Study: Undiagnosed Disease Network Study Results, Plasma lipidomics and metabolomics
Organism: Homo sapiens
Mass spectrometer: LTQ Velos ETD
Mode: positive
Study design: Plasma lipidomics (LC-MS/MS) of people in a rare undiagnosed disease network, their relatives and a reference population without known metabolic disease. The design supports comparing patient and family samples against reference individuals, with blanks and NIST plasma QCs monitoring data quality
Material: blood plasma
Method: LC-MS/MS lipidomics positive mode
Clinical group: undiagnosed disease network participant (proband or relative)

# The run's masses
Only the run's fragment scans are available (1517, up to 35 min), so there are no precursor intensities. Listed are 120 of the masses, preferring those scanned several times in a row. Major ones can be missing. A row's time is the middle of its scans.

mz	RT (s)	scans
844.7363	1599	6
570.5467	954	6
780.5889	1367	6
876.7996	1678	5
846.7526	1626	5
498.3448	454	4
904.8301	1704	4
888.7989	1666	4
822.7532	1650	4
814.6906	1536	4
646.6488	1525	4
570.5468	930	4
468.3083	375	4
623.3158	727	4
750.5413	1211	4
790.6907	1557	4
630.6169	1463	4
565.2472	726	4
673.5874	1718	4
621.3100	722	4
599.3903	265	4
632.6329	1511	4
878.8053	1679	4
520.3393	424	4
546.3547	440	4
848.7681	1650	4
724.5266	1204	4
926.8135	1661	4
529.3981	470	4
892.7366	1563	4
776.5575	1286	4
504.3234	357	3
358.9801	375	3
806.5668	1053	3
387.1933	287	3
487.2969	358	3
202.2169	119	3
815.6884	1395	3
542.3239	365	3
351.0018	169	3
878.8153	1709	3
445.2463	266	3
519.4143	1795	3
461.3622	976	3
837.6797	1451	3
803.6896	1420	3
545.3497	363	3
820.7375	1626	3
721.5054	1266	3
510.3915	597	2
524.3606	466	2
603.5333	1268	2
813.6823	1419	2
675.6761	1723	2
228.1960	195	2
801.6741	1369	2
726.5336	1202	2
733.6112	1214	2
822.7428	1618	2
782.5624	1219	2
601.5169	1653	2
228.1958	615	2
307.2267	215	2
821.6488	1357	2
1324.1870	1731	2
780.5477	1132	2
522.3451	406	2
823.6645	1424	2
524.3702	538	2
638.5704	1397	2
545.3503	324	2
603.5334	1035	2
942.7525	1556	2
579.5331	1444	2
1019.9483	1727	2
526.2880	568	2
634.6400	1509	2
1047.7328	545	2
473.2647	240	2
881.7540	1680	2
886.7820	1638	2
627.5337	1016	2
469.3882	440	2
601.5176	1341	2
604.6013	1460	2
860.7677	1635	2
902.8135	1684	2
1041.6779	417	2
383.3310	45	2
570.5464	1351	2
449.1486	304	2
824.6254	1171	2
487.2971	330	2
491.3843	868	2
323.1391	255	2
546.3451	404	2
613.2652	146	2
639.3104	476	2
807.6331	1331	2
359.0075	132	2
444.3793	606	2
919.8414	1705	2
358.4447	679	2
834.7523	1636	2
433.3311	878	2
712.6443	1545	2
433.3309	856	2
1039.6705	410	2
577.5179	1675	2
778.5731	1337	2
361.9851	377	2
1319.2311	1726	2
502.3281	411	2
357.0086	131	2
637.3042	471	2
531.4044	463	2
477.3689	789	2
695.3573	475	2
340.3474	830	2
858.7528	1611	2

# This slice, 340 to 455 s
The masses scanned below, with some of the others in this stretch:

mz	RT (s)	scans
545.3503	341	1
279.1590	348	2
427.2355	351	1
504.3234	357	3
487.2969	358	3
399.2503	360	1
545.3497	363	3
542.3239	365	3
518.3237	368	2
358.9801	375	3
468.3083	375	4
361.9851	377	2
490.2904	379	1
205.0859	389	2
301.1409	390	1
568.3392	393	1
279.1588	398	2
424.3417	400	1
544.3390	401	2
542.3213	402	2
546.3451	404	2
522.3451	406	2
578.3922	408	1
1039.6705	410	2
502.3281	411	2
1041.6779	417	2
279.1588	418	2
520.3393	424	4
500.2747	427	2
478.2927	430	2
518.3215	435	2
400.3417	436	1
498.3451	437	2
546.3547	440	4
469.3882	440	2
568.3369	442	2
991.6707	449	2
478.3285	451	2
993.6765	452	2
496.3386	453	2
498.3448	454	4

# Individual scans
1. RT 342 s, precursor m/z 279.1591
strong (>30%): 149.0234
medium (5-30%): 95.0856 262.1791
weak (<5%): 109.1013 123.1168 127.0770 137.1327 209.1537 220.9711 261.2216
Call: Tentatively Dibutyl phthalate, CCCCOC(=O)c1ccccc1C(=O)OCCCC or a related isomer (C16H22O4, [M+H]+). Estimated probability 0.50. Likely class: Benzene and substituted derivatives.
Peak formulas, by exact mass:
- 149.0234: C8H5O3+
- 123.1168: C9H15+
- 109.1013: C8H13+
- 95.0856: C7H11+

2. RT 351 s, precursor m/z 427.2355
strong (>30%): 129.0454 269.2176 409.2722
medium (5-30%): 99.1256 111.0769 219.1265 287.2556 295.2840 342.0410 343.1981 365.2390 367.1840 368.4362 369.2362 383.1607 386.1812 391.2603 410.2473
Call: Mass differences fit HCl to 391.2603. Small ions: 129.0454 C8H5N2+. Formula: undetermined. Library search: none.

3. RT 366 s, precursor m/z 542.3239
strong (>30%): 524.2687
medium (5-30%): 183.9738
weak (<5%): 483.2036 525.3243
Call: Ion formula C28H49NO7P+; adduct and structure open. A better scan would help confirm this. Much of the strong signal is not assigned to this ion.

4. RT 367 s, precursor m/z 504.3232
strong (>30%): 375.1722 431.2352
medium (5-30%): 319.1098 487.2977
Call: Tentative composition C29H47NO4P+. Estimated probability 0.59.
Ranked candidates for C29H43O4P [M+NH4]+:
- CC(C)(C)c1cc2c(c(C(C)(C)C)c1)OP(=O)(O)Oc1c(cc(C(C)(C)C)cc1C(C)(C)C)C2: 47%
- something else: 53%
Peak formulas, by exact mass:
- 487.2977: C29H44O4P+ loss of NH3
- 431.2352: C25H36O4P+ loss of C4H11N
- 375.1722: C21H28O4P+
- 319.1098: C17H20O4P+

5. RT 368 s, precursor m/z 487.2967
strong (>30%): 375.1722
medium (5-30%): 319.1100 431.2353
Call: [M+H]+ of C29H43O4P; best candidate, uncertain: CC(C)(C)c1cc2c(c(C(C)(C)C)c1)OP(=O)(O)Oc1c(cc(C(C)(C)C)cc1C(C)(C)C)C2. Estimated probability 0.54. Likely class: Organic phosphoric acids and derivatives.
Ranked candidates for C29H43O4P [M+H]+:
- CC(C)(C)c1cc2c(c(C(C)(C)C)c1)OP(=O)(O)Oc1c(cc(C(C)(C)C)cc1C(C)(C)C)C2: 54%
- CC(C)(C)c1ccc2c(C(C)(C)C)c1Cc1c(C(C)(C)C)ccc(c1C(C)(C)C)OP(=O)(O)O2: 4%
- COP1(=O)Oc2c(cc(C(C)(C)C)cc2C(C)(C)C)-c2cc(C(C)(C)C)cc(C(C)(C)C)c2O1: 4%
- CC(C)(C)c1cc2c(c(C(C)(C)C)c1)Cc1c(cc(C(C)(C)C)cc1C(C)(C)C)OP(=O)(O)O2: 4%
- something else: 34%
Peak formulas, by exact mass:
- 431.2353: C25H36O4P+ loss of C4H8
- 375.1722: C21H28O4P+
- 319.1100: C17H20O4P+

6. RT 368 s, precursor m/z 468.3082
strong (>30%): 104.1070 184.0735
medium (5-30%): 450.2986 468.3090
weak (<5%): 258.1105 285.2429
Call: Lipid: LPC 14:0 (C22H46NO7P, [M+H]+). Branching and the place of the chain on the backbone are not determined.
Peak formulas, by exact mass:
- 468.3090: precursor
- 450.2986: C22H45NO6P+ loss of H2O
- 285.2429: C17H33O3+
- 184.0735: C5H15NO4P+
- 104.1070: C5H14NO+

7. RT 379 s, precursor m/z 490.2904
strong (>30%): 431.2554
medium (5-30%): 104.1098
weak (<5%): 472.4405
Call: Elutes with scan 6, and the two masses fit one molecule, C22H46NO7P, as [M+H]+ there and [M+Na]+ here. A weak lead: LPC 14:0, C22H46NO7P, [M+Na]+. Estimated probability 0.62.

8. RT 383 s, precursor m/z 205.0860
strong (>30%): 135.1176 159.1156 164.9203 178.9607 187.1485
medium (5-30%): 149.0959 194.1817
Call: Tentative composition C12H13O3+. A better scan would help confirm this.

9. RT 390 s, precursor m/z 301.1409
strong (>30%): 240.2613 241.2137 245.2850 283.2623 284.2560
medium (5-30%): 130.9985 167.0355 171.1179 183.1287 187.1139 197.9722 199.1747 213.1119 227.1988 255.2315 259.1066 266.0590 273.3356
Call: Ion formula C16H22NaO4+; adduct and structure open. This ion alone may not settle the call. Much of the strong signal is not assigned to this ion.

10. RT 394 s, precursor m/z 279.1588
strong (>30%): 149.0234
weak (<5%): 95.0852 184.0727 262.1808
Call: Tentatively Dibutyl phthalate, CCCCOC(=O)c1ccccc1C(=O)OCCCC or a related isomer (C16H22O4, [M+H]+). Estimated probability 0.52. Likely class: Benzene and substituted derivatives.
Peak formulas, by exact mass:
- 149.0234: C8H5O3+

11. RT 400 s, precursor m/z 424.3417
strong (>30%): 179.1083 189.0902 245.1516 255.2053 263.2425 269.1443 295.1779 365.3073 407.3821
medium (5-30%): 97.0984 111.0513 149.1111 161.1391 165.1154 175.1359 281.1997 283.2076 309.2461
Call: Tentative composition C25H46NO4+. A better scan would help confirm this.

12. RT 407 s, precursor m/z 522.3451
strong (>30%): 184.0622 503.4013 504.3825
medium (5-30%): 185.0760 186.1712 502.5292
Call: Ion formula C26H51NO7P+; adduct and structure open. What was isolated is the M+2 isotope of that ion.

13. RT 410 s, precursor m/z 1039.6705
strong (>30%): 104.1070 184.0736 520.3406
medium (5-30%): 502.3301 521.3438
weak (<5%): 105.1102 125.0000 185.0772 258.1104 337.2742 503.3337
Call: Tentative composition C52H101N2O14P2+. Estimated probability 0.84. Likely class: Glycerophospholipids.
Peak formulas, by exact mass:
- 184.0736: C5H15NO4P+
- 104.1070: C5H14NO+

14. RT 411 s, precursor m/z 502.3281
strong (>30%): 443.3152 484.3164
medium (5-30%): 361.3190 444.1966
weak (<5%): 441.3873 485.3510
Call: Likely the lipid LPC O-18:4 (C26H48NO6P, [M+H]+). A better scan would help confirm this. Estimated probability 0.81.

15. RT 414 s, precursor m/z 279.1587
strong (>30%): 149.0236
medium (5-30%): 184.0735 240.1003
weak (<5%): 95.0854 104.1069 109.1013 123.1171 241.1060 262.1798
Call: Tentatively Dibutyl phthalate, CCCCOC(=O)c1ccccc1C(=O)OCCCC or a related isomer (C16H22O4, [M+H]+). Estimated probability 0.51. Likely class: Benzene and substituted derivatives.
Peak formulas, by exact mass:
- 149.0236: C8H5O3+

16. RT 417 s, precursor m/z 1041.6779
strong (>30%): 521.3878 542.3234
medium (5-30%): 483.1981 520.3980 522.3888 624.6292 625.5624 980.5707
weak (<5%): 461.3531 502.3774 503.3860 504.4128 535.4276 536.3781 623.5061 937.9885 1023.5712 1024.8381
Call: Tentative composition C52H101N2O14P2+. What was isolated is the M+2 isotope of that ion.

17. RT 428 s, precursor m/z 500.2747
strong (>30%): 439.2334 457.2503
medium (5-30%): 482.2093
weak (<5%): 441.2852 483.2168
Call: Ion formula C23H44NNaO7P+; adduct and structure open. A better scan would help confirm this. Much of the strong signal is not assigned to this ion.

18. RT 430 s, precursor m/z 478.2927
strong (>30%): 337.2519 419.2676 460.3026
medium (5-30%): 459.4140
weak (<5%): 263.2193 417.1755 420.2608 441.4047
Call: Ion formula C23H45NO7P+; adduct and structure open. A better scan would help confirm this. Much of the strong signal is not assigned to this ion.

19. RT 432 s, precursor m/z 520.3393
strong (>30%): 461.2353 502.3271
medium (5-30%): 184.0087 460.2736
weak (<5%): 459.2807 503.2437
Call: Ion formula C26H51NO7P+; adduct and structure open. A better scan would help confirm this.

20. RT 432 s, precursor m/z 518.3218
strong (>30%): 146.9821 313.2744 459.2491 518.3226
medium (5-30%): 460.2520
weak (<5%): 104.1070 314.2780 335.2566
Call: A weak lead: LPC 16:0, C24H50NO7P, [M+Na]+. Estimated probability 0.64.
Peak formulas, by exact mass:
- 518.3226: precursor
- 459.2491: C21H41NaO7P+ loss of C3H9N
- 313.2744: C19H37O3+
- 146.9821: C2H5NaO4P+

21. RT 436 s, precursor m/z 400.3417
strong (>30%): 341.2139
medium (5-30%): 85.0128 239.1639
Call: Ion formula C23H46NO4+; adduct and structure open. A better scan would help confirm this. Much of the strong signal is not assigned to this ion.

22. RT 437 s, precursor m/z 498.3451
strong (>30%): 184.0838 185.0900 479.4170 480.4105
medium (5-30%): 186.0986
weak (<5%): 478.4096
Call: Tentative composition C24H51NO7P+. What was isolated is the M+2 isotope of that ion.

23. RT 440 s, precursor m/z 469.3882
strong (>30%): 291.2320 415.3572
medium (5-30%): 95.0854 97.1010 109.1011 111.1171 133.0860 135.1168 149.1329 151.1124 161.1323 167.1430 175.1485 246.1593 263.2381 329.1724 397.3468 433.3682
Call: Likely formula C28H52O5 ([M+H]+, ion C28H53O5+). Estimated probability 0.70.
Peak formulas, by exact mass:
- 433.3682: C28H49O3+ loss of 2 H2O
- 415.3572: C28H47O2+ loss of 3 H2O
- 397.3468: C28H45O+
- 263.2381: C18H31O+
- 175.1485: C13H19+
- 167.1430: C11H19O+
- 161.1323: C12H17+
- 151.1124: C10H15O+
- 149.1329: C11H17+
- 135.1168: C10H15+
- 111.1171: C8H15+
- 109.1011: C8H13+
- 97.1010: C7H13+
- 95.0854: C7H11+

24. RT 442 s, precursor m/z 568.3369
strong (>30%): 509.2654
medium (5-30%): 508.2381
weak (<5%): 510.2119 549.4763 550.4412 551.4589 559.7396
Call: Likely formula C28H52NO7P ([M+Na]+, ion C28H52NNaO7P+). Estimated probability 0.72. Likely class: Glycerophospholipids. A better scan would help confirm this.
Peak formulas, by exact mass:
- 509.2654: C25H43NaO7P+ loss of C3H9N

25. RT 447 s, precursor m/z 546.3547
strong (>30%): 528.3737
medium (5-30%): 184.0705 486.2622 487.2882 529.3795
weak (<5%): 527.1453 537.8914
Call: Appears at about the same time as scan 24, and together they fit one molecule, C28H52NO7P, as [M+Na]+ there and [M+H]+ here. So this ion is probably C28H53NO7P+.

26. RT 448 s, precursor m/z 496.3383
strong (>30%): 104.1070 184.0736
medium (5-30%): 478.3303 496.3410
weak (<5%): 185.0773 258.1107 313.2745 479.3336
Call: lysophosphatidylcholine; LPC 16:0; C24H50NO7P; [M+H]+.
Peak formulas, by exact mass:
- 496.3410: precursor
- 478.3303: C24H49NO6P+ loss of H2O
- 313.2745: C19H37O3+
- 184.0736: C5H15NO4P+
- 104.1070: C5H14NO+

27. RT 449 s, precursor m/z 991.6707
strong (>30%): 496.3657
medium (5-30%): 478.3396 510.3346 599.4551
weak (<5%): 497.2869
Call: Elutes with scan 26, and the two masses fit one molecule, C24H50NO7P, as [M+H]+ there and [2M+H]+ here. That would make the ion C48H101N2O14P2+.
Peak formulas, by exact mass:
- 510.3346: C28H49NO5P+
- 496.3657: C28H50NO6+
- 478.3396: C24H48NO8+

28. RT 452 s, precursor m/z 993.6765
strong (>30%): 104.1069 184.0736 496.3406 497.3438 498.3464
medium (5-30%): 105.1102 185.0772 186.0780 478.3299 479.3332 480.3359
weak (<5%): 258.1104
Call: Tentative composition C48H101N2O14P2+. What was isolated is the M+2 isotope of that ion. Estimated probability 0.57.

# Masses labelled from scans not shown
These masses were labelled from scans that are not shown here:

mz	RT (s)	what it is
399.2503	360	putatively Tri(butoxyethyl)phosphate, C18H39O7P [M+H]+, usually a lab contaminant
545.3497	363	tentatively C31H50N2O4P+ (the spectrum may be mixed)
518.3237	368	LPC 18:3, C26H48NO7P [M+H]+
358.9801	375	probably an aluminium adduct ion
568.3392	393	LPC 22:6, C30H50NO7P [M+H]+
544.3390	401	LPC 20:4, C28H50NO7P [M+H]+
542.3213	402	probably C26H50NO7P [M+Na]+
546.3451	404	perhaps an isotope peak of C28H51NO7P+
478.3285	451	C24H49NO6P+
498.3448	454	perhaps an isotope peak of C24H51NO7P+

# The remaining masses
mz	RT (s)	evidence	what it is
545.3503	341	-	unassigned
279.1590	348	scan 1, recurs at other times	tentatively Dibutyl phthalate or an isomer, C16H22O4 [M+H]+, usually a lab contaminant (perhaps background, or a peak's tail)
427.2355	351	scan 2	unassigned
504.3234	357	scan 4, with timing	probably [M+NH4]+ of the molecule that gives 487.2969 (C29H43O4P), usually a lab contaminant
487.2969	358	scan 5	tentatively CC(C)(C)c1cc2c(c(C(C)(C)C)c1)OP(=O)(O)Oc1c(cc(C(C)(C)C)cc1C(C)(C)C)C2, C29H43O4P [M+H]+, usually a lab contaminant
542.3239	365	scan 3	probably C28H49NO7P+ (the spectrum may be mixed)
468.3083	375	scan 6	LPC 14:0, C22H46NO7P [M+H]+
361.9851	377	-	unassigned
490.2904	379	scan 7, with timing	probably [M+Na]+ of the molecule that gives 468.3083 (LPC 14:0)
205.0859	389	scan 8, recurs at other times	tentatively C12H13O3+ (perhaps background, or a peak's tail)
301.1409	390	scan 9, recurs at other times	probably C16H22NaO4+ (the spectrum may be mixed) (perhaps background, or a peak's tail)
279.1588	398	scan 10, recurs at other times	tentatively Dibutyl phthalate or an isomer, C16H22O4 [M+H]+, usually a lab contaminant (perhaps background, or a peak's tail)
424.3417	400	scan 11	tentatively C25H46NO4+
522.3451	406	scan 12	perhaps an isotope peak of C26H51NO7P+
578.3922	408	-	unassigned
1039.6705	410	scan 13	tentatively C52H101N2O14P2+
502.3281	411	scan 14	likely LPC O-18:4, C26H48NO6P [M+H]+
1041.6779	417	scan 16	perhaps an isotope peak of C52H101N2O14P2+
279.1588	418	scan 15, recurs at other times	tentatively Dibutyl phthalate or an isomer, C16H22O4 [M+H]+, usually a lab contaminant (perhaps background, or a peak's tail)
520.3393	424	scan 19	probably C26H51NO7P+
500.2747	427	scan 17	probably C23H44NNaO7P+ (the spectrum may be mixed)
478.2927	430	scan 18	probably C23H45NO7P+ (the spectrum may be mixed)
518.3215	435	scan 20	tentatively LPC 16:0, C24H50NO7P [M+Na]+
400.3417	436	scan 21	probably C23H46NO4+ (the spectrum may be mixed)
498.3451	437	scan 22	perhaps an isotope peak of C24H51NO7P+
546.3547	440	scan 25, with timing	probably [M+H]+ of the molecule that gives 568.3369 (C28H52NO7P)
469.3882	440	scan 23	probably C28H52O5 [M+H]+
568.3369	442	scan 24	probably C28H52NO7P [M+Na]+
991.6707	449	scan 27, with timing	probably [2M+H]+ of the molecule that gives 496.3386 (LPC 16:0)
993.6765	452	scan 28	perhaps an isotope peak of C48H101N2O14P2+
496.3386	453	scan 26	LPC 16:0, C24H50NO7P [M+H]+

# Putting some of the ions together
- At 358 s, 2 masses probably come from one molecule, tentatively CC(C)(C)c1cc2c(c(C(C)(C)C)c1)OP(=O)(O)Oc1c(cc(C(C)(C)C)cc1C(C)(C)C)C2 (C29H43O4P), usually a lab contaminant: 487.2969 [M+H]+ and 504.3234 [M+NH4]+.
- At 375 s, 2 masses probably come from one molecule, LPC 14:0 (C22H46NO7P): 468.3083 [M+H]+ and 490.2904 [M+Na]+.
- At 442 s, 2 masses probably come from one molecule, C28H52NO7P: 568.3369 [M+Na]+ and 546.3547 [M+H]+.
- At 453 s, 2 masses probably come from one molecule, LPC 16:0 (C24H50NO7P): 496.3386 [M+H]+ and 991.6707 [2M+H]+.